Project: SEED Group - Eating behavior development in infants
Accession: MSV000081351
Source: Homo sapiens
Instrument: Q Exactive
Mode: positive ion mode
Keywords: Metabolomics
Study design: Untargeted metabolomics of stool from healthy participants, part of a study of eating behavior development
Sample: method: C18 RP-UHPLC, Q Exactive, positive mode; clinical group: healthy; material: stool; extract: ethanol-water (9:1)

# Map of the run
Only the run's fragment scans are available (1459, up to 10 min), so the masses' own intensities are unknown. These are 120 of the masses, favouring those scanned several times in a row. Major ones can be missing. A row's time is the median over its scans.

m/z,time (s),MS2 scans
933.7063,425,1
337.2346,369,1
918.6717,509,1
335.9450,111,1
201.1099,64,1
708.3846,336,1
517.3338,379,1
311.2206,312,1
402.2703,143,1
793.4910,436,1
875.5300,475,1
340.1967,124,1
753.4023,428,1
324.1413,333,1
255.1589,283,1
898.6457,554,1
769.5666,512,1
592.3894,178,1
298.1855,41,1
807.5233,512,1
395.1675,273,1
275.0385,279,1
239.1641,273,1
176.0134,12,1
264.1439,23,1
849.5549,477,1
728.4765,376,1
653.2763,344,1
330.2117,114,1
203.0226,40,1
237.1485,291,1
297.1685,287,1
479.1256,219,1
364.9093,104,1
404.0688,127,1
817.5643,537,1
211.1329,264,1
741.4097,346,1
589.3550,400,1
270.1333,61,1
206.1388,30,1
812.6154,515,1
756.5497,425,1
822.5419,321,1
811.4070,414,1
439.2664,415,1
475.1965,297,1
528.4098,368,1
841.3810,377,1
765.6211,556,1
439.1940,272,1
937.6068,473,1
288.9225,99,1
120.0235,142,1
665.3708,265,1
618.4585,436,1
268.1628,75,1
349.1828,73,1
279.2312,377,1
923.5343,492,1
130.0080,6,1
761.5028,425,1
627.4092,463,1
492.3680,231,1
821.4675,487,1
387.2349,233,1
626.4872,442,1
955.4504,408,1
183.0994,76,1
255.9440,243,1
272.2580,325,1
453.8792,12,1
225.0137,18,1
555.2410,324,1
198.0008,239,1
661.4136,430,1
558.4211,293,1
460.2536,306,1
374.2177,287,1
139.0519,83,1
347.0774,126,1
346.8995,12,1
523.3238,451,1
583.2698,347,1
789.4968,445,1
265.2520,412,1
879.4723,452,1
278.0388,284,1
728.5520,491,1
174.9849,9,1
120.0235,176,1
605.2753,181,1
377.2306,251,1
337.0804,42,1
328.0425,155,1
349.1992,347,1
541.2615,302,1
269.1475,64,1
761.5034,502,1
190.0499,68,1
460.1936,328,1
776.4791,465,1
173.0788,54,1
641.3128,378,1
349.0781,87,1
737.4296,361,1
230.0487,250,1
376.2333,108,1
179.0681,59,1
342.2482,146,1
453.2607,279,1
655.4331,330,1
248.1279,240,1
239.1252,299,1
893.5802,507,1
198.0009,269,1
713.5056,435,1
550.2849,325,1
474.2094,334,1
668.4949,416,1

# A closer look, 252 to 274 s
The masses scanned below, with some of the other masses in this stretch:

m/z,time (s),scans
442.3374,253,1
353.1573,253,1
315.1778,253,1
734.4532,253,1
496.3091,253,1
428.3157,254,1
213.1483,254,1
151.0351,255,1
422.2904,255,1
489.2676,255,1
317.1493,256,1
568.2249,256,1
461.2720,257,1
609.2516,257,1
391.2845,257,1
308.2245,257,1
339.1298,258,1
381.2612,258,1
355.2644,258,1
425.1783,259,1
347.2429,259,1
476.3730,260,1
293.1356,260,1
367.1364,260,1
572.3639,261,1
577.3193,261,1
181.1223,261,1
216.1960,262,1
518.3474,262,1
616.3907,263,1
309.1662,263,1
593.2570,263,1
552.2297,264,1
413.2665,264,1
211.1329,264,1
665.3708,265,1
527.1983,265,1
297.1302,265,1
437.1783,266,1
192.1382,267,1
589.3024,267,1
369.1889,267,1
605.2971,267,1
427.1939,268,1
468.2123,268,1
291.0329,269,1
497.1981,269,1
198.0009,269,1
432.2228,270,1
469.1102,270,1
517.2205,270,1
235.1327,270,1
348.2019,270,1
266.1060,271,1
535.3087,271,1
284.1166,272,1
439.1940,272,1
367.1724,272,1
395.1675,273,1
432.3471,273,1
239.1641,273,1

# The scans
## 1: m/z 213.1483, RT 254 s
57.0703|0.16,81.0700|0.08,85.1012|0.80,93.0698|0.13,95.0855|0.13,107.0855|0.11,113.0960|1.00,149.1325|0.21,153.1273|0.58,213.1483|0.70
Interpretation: The ion is C12H21O3+.
Peak assignments:
57.0703 C4H9+
81.0700 C6H9+
85.1012 C6H13+
93.0698 C7H9+
95.0855 C7H11+
107.0855 C8H11+
113.0960 C7H13O+
149.1325 C11H17+
153.1273 C10H17O+
213.1483 C12H21O3+ (precursor)

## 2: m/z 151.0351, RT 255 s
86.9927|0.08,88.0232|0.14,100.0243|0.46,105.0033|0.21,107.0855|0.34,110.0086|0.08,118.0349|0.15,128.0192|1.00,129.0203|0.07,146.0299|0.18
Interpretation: Probably not a sample metabolite as such: magnesium adduct ion, MgC5H7N2O2+.

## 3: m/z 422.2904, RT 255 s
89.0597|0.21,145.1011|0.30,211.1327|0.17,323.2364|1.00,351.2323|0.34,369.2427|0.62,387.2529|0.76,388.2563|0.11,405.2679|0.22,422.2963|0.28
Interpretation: [M+NH4]+ of C24H36O5; a weak lead is 3a-7,12-diketo-cholanic-acid, CC(CCC(=O)O)C1CCC2C3C(=O)CC4CC(O)CCC4(C)C3CC(=O)C12C or something close to it. Class: Steroids and steroid derivatives.
Possible structures for C24H36O5 [M+NH4]+ (probability):
3a-7,12-diketo-cholanic-acid, CC(CCC(=O)O)C1CCC2C3C(=O)CC4CC(O)CCC4(C)C3CC(=O)C12C 13%
3alpha,11-Dihydroxy-12-oxo-5beta-chol-9(11)-en-24-oic Acid, CC(CCC(=O)O)C1CCC2C3CCC4CC(O)CCC4(C)C3=C(O)C(=O)C12C 4%
something else 83%
Peak assignments:
145.1011 C11H13+
211.1327 C12H19O3+
323.2364 C23H31O+
351.2323 C24H31O2+
369.2427 C24H33O3+
387.2529 C24H35O4+

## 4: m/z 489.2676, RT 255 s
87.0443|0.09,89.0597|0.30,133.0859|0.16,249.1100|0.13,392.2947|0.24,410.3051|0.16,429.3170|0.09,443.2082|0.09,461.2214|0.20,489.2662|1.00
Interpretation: Best ion formula, uncertain: C22H42NaO10+. Another ion of the same compound would help confirm this.

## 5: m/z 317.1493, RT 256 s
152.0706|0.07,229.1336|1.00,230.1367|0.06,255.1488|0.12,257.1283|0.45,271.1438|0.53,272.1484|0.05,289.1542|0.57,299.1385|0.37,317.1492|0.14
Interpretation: C17H21N2O4+; most likely C17H20N2O4 as [M+H]+. No structure assigned. Class: Tetrapyrroles and derivatives.
Possible structures for C17H20N2O4 [M+H]+ (probability):
CCC1=C(C)C(=O)NC1=Cc1[nH]c(C=O)c(CCC(=O)O)c1C (in silico) 11%
CCC1=C(C)C(=Cc2[nH]c(C=O)c(CCC(=O)O)c2C)NC1=O (in silico) 5%
something else 84%
Peak assignments:
152.0706 C8H10NO2+
229.1336 C14H17N2O+
255.1488 C16H19N2O+
257.1283 C15H17N2O2+
271.1438 C16H19N2O2+
289.1542 C16H21N2O3+
299.1385 C17H19N2O3+
317.1492 C17H21N2O4+ (precursor)

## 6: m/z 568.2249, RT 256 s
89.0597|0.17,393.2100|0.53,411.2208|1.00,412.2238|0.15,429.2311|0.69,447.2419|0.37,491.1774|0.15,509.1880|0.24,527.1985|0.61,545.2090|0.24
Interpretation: Small ions: 89.0597 C4H9O2+. Commonly read as 89.0597 (polyethylene glycol unit), though other structures fit.

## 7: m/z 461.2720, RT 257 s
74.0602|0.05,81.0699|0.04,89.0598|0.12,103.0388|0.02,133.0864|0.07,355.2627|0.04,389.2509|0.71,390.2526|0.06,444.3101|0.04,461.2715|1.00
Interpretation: C21H42NaO9+; most likely C21H42O9 as [M+Na]+. No structure assigned. A better scan would help confirm this.
Possible structures for C21H42O9 [M+Na]+ (probability):
CCCCCCOCCOCCOCCOCCOCCOCCOCCC(=O)O 31%
CC(O)COC(C)COC(C)COC(C)COC(C)COC(C)COCCC(=O)O 14%
something else 55%
Peak assignments:
81.0699 C6H9+
89.0598 C4H9O2+
389.2509 C18H38NaO7+
461.2715 C21H42NaO9+ (precursor)

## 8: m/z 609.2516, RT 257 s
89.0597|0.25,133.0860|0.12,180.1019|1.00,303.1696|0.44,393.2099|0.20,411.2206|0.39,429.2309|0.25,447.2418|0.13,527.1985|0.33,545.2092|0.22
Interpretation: Candidate ion formulas, none certain: C25H41N2O15+, score 0.09. Small ions: 89.0597 C4H9O2+. Commonly read as 89.0597 (polyethylene glycol unit), though other structures fit.

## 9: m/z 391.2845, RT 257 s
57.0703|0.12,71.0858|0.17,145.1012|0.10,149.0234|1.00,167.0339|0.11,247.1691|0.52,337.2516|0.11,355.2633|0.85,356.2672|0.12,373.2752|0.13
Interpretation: The ion is C24H39O4+. Class: Steroids and steroid derivatives.
Peak assignments:
57.0703 C4H9+
71.0858 C5H11+
145.1012 C11H13+
149.0234 C8H5O3+
167.0339 C8H7O4+
247.1691 C16H23O2+
337.2516 C24H33O+
355.2633 C24H35O2+
373.2752 C24H37O3+

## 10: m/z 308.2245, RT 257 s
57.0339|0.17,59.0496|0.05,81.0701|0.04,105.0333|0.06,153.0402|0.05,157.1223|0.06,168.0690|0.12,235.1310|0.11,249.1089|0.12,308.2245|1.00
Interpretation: Small ions: 81.0701 C6H9+, 59.0496 C3H7O+, 57.0339 C3H5O+.

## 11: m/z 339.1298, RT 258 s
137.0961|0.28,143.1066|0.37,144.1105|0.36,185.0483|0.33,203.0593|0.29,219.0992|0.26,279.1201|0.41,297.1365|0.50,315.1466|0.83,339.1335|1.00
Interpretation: Small ions: 137.0961 C9H13O+.

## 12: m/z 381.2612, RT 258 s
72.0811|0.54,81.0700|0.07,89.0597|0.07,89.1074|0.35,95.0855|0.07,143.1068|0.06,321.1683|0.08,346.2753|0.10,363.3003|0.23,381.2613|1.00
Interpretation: Small ions: 143.1068 C8H15O2+, 95.0855 C7H11+, 89.1074 C4H13N2+, 89.0597 C4H9O2+, 81.0700 C6H9+, 72.0811 C4H10N+.

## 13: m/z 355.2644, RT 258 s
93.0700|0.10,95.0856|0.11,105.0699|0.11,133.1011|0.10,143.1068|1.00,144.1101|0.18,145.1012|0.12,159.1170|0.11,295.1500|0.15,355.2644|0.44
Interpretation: Best ion formula, uncertain: C24H35O2+.
Peak assignments:
93.0700 C7H9+
95.0856 C7H11+
105.0699 C8H9+
143.1068 C8H15O2+
145.1012 C11H13+
159.1170 C12H15+
355.2644 C24H35O2+ (precursor)

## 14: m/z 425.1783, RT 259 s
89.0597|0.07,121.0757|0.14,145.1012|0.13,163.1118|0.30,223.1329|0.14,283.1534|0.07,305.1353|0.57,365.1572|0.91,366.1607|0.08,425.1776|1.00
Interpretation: C19H30NaO9+; most likely C19H30O9 as [M+Na]+. No structure assigned.
Possible structures for C19H30O9 [M+Na]+ (probability):
CCC(OC(C)=O)C(C)C1OC(OC(C)=O)(C(=O)OC)CC(OC(C)=O)C1C 7%
CC(=O)OCC(OC(C)=O)C(OC(C)=O)C1OC(C)(C)CC(OC(C)=O)C1C 5%
CCC(OC(C)=O)C(OC(C)=O)C1OC(C)(C(=O)OC)CC(OC(C)=O)C1C 4%
CCC(OC(C)=O)C(OC(C)=O)C1OC(OC(C)=O)(C(=O)OC)CC(C)C1C 4%
something else 80%
Peak assignments:
89.0597 C4H9O2+
145.1012 C11H13+
163.1118 C11H15O+
223.1329 C13H19O3+
283.1534 C15H23O5+
305.1353 C15H22NaO5+
365.1572 C17H26NaO7+
425.1776 C19H30NaO9+ (precursor)

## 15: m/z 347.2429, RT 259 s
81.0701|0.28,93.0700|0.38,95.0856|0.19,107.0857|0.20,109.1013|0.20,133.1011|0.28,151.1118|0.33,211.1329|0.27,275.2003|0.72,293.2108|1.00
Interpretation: A weak lead: FA 18:1;O4, C18H34O6, [M+H]+.
Peak assignments:
81.0701 C6H9+
93.0700 C7H9+
95.0856 C7H11+
107.0857 C8H11+
109.1013 C8H13+
151.1118 C10H15O+
275.2003 C18H27O2+
293.2108 C18H29O3+

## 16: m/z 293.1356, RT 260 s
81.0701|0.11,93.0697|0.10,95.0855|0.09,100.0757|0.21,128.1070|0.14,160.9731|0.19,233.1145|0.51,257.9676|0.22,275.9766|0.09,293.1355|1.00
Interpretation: Best ion formula, uncertain: C14H22NaO5+.
Possible structures for C14H22O5 [M+Na]+ (probability):
CC(=O)OCC1C2(C)CCC(O2)C1(C)COC(C)=O 14%
CC(=O)OC1OC2(C)CCC3C(C)CCCC13OO2 7%
something else 79%
Peak assignments:
81.0701 C6H9+
93.0697 C7H9+
95.0855 C7H11+
233.1145 C12H18NaO3+
293.1355 C14H22NaO5+ (precursor)

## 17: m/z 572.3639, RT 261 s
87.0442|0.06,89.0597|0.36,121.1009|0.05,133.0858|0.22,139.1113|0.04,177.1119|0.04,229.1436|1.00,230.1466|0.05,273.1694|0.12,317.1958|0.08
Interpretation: [M+NH4]+ of C26H50O12; best candidate, uncertain: O=C(CCCCCCCCC(=O)OCCOCCOCCOCCO)OCCOCCOCCOCCO.
Possible structures for C26H50O12 [M+NH4]+ (probability):
O=C(CCCCCCCCC(=O)OCCOCCOCCOCCO)OCCOCCOCCOCCO 66%
something else 34%
Peak assignments:
87.0442 C4H7O2+
89.0597 C4H9O2+
121.1009 C9H13+
139.1113 C9H15O+
177.1119 C8H17O4+
229.1436 C12H21O4+
273.1694 C14H25O5+

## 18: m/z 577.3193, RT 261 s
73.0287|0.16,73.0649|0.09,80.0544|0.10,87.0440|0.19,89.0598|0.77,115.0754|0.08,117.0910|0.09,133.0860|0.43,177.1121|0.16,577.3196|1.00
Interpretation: Elutes with scan 17, and the two masses fit one molecule, C26H50O12, as [M+NH4]+ there and [M+Na]+ here. [M+Na]+ of C26H50O12; best candidate, uncertain: O=C(CCCCCCCCC(=O)OCCOCCOCCOCCO)OCCOCCOCCOCCO. Another ion of the same compound would help confirm this.
Peak assignments:
73.0287 C3H5O2+
73.0649 C4H9O+
87.0440 C4H7O2+
89.0598 C4H9O2+
115.0754 C6H11O2+
117.0910 C6H13O2+
177.1121 C8H17O4+
577.3196 C26H50NaO12+ (precursor)

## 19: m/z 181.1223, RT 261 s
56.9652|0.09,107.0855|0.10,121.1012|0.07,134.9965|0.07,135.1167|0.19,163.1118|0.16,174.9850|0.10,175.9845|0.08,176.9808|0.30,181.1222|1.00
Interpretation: The ion is C11H17O2+.

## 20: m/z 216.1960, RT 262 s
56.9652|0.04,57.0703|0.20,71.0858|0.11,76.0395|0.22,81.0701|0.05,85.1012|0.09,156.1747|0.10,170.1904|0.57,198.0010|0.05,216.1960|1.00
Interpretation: C12H26NO2+; most likely C12H25NO2 as [M+H]+. No structure assigned. Class: Carboxylic acids and derivatives.
Possible structures for C12H25NO2 [M+H]+ (probability):
2-(decylamino)acetic acid, CCCCCCCCCCNCC(=O)O 17%
something else 83%
Peak assignments:
57.0703 C4H9+
71.0858 C5H11+
76.0395 C2H6NO2+
81.0701 C6H9+
85.1012 C6H13+
156.1747 C10H22N+
170.1904 C11H24N+
216.1960 C12H26NO2+ (precursor)

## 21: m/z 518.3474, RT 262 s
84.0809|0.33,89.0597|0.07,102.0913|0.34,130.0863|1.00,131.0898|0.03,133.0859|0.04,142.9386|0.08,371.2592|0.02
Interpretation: Best ion formula, uncertain: C30H48NO6+. A better scan would help confirm this.
Peak assignments:
84.0809 C5H10N+
102.0913 C5H12NO+
130.0863 C6H12NO2+

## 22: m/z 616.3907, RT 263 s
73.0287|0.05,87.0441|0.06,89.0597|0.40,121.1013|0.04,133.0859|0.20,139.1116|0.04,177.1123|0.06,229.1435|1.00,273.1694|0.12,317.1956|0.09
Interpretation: C28H58NO13+; most likely C28H54O13 as [M+NH4]+. No structure assigned.
Possible structures for C28H54O13 [M+NH4]+ (probability):
O=C(CCCCCCCCC(=O)OCCOCCOCCOCCOCCO)OCCOCCOCCOCCO (in silico) 9%
O=C(O)CCCCCCCCC(=O)OCCOCCOCCOCCOCCOCCOCCOCCOCCO (in silico) 7%
something else 84%
Peak assignments:
73.0287 C3H5O2+
87.0441 C4H7O2+
89.0597 C4H9O2+
121.1013 C9H13+
139.1116 C9H15O+
177.1123 C8H17O4+
229.1435 C12H21O4+
273.1694 C14H25O5+
317.1956 C16H29O6+

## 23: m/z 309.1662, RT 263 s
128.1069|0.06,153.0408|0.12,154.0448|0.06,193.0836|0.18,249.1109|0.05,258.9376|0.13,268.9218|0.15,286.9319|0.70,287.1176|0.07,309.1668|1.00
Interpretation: Best ion formula, uncertain: C12H25N2O7+. The call may need more than this one scan.

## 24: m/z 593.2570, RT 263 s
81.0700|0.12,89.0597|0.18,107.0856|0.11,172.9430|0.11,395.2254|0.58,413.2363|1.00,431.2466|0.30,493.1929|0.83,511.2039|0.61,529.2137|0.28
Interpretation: Small ions: 107.0856 C8H11+, 89.0597 C4H9O2+, 81.0700 C6H9+. Commonly read as 89.0597 (polyethylene glycol unit), though other structures fit.

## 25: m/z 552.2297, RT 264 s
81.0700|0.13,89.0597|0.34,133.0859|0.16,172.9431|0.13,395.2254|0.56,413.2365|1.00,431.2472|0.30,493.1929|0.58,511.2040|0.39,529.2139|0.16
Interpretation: Small ions: 89.0597 C4H9O2+, 81.0700 C6H9+. Commonly read as 89.0597 (polyethylene glycol unit), though other structures fit.

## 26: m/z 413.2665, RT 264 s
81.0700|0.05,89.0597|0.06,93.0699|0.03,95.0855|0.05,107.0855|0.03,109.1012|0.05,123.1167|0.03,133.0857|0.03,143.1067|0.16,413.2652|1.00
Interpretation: Small ions: 143.1067 C8H15O2+, 123.1167 C9H15+, 109.1012 C8H13+, 107.0855 C8H11+, 95.0855 C7H11+, 93.0699 C7H9+, 89.0597 C4H9O2+, 81.0700 C6H9+. Commonly read as 89.0597 (polyethylene glycol unit), though other structures fit.

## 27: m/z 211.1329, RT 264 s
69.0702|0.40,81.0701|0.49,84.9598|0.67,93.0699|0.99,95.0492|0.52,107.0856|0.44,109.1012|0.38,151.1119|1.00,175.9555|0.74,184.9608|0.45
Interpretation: C12H19O3+; most likely C12H18O3 as [M+H]+. No structure assigned.
Peak assignments:
69.0702 C5H9+
81.0701 C6H9+
93.0699 C7H9+
95.0492 C6H7O+
107.0856 C8H11+
109.1012 C8H13+
151.1119 C10H15O+

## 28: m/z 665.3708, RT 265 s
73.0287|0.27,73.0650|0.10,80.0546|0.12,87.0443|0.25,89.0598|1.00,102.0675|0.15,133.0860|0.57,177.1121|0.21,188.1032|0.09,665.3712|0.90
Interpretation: C30H58NaO14+; most likely C30H58O14 as [M+Na]+. No structure assigned. Another ion of the same compound would help confirm this.
Peak assignments:
73.0287 C3H5O2+
73.0650 C4H9O+
87.0443 C4H7O2+
89.0598 C4H9O2+
177.1121 C8H17O4+
665.3712 C30H58NaO14+ (precursor)

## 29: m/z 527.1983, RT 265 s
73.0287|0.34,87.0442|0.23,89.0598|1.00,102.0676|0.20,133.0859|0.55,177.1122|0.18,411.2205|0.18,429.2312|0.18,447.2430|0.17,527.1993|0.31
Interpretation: Mass differences fit SO3 to 447.2430. Small ions: 89.0598 C4H9O2+, 87.0442 C4H7O2+, 73.0287 C3H5O2+. Commonly read as 89.0598 (polyethylene glycol unit), though other structures fit.

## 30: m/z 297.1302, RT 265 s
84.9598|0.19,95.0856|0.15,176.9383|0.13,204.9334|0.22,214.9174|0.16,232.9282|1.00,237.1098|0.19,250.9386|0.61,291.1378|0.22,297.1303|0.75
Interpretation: Best ion formula, uncertain: C13H22NaO6+. A better scan would help confirm this. Much of the strong signal is not assigned to this ion.

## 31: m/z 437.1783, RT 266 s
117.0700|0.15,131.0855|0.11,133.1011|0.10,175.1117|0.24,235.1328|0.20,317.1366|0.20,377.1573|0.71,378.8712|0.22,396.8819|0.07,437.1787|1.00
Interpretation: C20H30NaO9+; most likely C20H30O9 as [M+Na]+. No structure assigned.
Peak assignments:
117.0700 C9H9+
131.0855 C10H11+
175.1117 C12H15O+
235.1328 C14H19O3+
317.1366 C16H22NaO5+
377.1573 C18H26NaO7+
437.1787 C20H30NaO9+ (precursor)

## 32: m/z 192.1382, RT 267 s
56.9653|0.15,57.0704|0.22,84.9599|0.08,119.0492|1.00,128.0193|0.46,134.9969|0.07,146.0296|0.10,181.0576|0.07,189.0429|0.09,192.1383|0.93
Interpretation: The ion is C12H18NO+. A better scan would help confirm this.
Peak assignments:
57.0704 C4H9+
119.0492 C8H7O+
192.1383 C12H18NO+ (precursor)

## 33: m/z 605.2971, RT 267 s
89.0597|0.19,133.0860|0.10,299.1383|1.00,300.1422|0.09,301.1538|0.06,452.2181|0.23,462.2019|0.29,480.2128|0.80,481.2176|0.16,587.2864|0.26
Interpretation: C33H41N4O7+; most likely C33H40N4O7 as [M+H]+. No structure assigned. Class: Tetrapyrroles and derivatives.
Peak assignments:
299.1383 C17H19N2O3+
301.1538 C17H21N2O3+
452.2181 C25H30N3O5+
462.2019 C26H28N3O5+
480.2128 C26H30N3O6+
587.2864 C33H39N4O6+

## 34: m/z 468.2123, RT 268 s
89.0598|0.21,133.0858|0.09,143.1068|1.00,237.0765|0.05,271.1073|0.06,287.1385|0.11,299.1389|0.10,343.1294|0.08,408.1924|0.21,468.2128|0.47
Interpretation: C25H30N3O6+; most likely C25H29N3O6 as [M+H]+. No structure assigned. Class: Tetrapyrroles and derivatives.
Peak assignments:
143.1068 C8H15O2+
237.0765 C12H13O5+
271.1073 C15H15N2O3+
287.1385 C16H19N2O3+
299.1389 C17H19N2O3+
343.1294 C18H19N2O5+
408.1924 C23H26N3O4+
468.2128 C25H30N3O6+ (precursor)

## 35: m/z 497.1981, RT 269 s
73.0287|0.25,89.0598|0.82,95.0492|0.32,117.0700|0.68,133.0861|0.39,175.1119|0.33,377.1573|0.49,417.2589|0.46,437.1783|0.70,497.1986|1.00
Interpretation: Best ion formula, uncertain: C22H34NaO11+.
Peak assignments:
73.0287 C3H5O2+
89.0598 C4H9O2+
95.0492 C6H7O+
117.0700 C9H9+
175.1119 C12H15O+
377.1573 C18H26NaO7+
437.1783 C20H30NaO9+
497.1986 C22H34NaO11+ (precursor)

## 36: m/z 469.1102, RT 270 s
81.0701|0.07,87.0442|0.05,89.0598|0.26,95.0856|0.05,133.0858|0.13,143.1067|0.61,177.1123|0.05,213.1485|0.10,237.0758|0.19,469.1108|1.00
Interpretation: Candidate ion formulas, none certain: C22H22NaO10+, score 0.18; C24H21O10+, score 0.13. Small ions: 143.1067 C8H15O2+, 95.0856 C7H11+, 89.0598 C4H9O2+, 87.0442 C4H7O2+, 81.0701 C6H9+. Commonly read as 89.0598 (polyethylene glycol unit), though other structures fit.

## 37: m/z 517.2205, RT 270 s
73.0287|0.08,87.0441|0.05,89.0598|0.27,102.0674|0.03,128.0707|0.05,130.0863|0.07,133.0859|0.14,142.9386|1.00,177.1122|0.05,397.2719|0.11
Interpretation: Best ion formula, uncertain: C26H38NaO7S+. Another ion of the same compound would help confirm this. Much of the strong signal is not assigned to this ion.

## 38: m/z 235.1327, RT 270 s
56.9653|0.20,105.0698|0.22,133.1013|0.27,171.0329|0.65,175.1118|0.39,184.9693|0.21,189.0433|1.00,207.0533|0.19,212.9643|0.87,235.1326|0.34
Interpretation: C14H19O3+; most likely C14H18O3 as [M+H]+. No structure assigned. Much of the strong signal is not assigned to this ion.

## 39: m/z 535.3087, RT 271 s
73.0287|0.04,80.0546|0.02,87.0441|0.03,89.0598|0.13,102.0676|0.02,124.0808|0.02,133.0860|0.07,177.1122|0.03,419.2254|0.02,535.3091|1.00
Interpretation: [M+Na]+ of C24H48O11; best candidate, uncertain: CCCCCC(=O)OCCOCCOCCOCCOCCOCCOCCOCCOCCO. Another ion of the same compound would help confirm this.
Peak assignments:
73.0287 C3H5O2+
87.0441 C4H7O2+
89.0598 C4H9O2+
177.1122 C8H17O4+
419.2254 C18H36NaO9+
535.3091 C24H48NaO11+ (precursor)

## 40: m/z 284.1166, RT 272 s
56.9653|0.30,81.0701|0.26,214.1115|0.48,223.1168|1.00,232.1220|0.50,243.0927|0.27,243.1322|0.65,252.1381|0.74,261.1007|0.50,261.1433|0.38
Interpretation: Small ions: 81.0701 C6H9+.

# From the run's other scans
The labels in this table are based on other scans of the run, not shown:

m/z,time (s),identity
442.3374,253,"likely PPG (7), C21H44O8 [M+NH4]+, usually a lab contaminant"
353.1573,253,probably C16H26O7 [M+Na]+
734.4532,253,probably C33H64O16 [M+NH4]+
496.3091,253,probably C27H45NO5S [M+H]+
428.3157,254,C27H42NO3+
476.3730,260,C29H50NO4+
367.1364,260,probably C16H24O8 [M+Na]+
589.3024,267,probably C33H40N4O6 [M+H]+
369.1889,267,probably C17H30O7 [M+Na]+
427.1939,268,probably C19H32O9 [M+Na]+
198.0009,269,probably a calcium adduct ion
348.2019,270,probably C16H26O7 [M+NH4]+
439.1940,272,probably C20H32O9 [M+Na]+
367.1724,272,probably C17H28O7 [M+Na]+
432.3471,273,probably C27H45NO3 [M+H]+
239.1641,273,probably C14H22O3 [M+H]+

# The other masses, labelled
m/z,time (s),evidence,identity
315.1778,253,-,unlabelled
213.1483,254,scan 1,C12H21O3+
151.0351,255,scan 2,probably a magnesium adduct ion
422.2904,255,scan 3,"tentatively 3a-7,12-diketo-cholanic-acid or an isomer, C24H36O5 [M+NH4]+"
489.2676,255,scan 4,tentatively C22H42NaO10+
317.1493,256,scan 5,probably C17H20N2O4 [M+H]+
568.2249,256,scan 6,unlabelled
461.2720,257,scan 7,probably C21H42O9 [M+Na]+
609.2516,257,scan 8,unlabelled
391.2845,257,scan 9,C24H39O4+
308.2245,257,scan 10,unlabelled
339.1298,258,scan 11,unlabelled
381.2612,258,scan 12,unlabelled
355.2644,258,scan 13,tentatively C24H35O2+
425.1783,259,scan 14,probably C19H30O9 [M+Na]+
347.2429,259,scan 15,"tentatively FA 18:1;O4, C18H34O6 [M+H]+"
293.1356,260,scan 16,tentatively C14H22NaO5+
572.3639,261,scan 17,"tentatively O=C(CCCCCCCCC(=O)OCCOCCOCCOCCO)OCCOCCOCCOCCO, C26H50O12 [M+NH4]+, usually a lab contaminant"
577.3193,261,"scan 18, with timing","probably [M+Na]+ of the molecule that gives 572.3639 (tentatively O=C(CCCCCCCCC(=O)OCCOCCOCCOCCO)OCCOCCOCCOCCO), usually a lab contaminant"
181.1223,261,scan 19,probably C11H17O2+
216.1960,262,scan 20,probably C12H25NO2 [M+H]+
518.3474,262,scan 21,tentatively C30H48NO6+
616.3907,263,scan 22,probably C28H54O13 [M+NH4]+
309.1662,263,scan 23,tentatively C12H25N2O7+
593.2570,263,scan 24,unlabelled
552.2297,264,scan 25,unlabelled
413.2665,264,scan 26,unlabelled
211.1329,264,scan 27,probably C12H18O3 [M+H]+
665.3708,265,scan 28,probably C30H58O14 [M+Na]+
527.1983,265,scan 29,unlabelled
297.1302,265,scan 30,tentatively C13H22NaO6+ (the spectrum may be mixed)
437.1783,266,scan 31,probably C20H30O9 [M+Na]+
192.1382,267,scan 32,probably C12H18NO+
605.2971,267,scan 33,probably C33H40N4O7 [M+H]+
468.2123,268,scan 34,probably C25H29N3O6 [M+H]+
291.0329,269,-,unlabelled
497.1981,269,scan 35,tentatively C22H34NaO11+
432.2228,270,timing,probably [M+NH4]+ of the molecule that gives 437.1783 (C20H30O9)
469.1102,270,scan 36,unlabelled
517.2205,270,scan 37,tentatively C26H38NaO7S+ (the spectrum may be mixed)
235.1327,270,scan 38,probably C14H18O3 [M+H]+ (the spectrum may be mixed)
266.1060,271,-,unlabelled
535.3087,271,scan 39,"tentatively CCCCCC(=O)OCCOCCOCCOCCOCCOCCOCCOCCOCCO, C24H48O11 [M+Na]+, usually a lab contaminant"
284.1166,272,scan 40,unlabelled
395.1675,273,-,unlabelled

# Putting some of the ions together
- At 261 s, 2 masses probably come from one molecule, tentatively O=C(CCCCCCCCC(=O)OCCOCCOCCOCCO)OCCOCCOCCOCCO (C26H50O12), usually a lab contaminant: 572.3639 [M+NH4]+ and 577.3193 [M+Na]+.
- At 266 s, 2 masses probably come from one molecule, C20H30O9: 437.1783 [M+Na]+ and 432.2228 [M+NH4]+.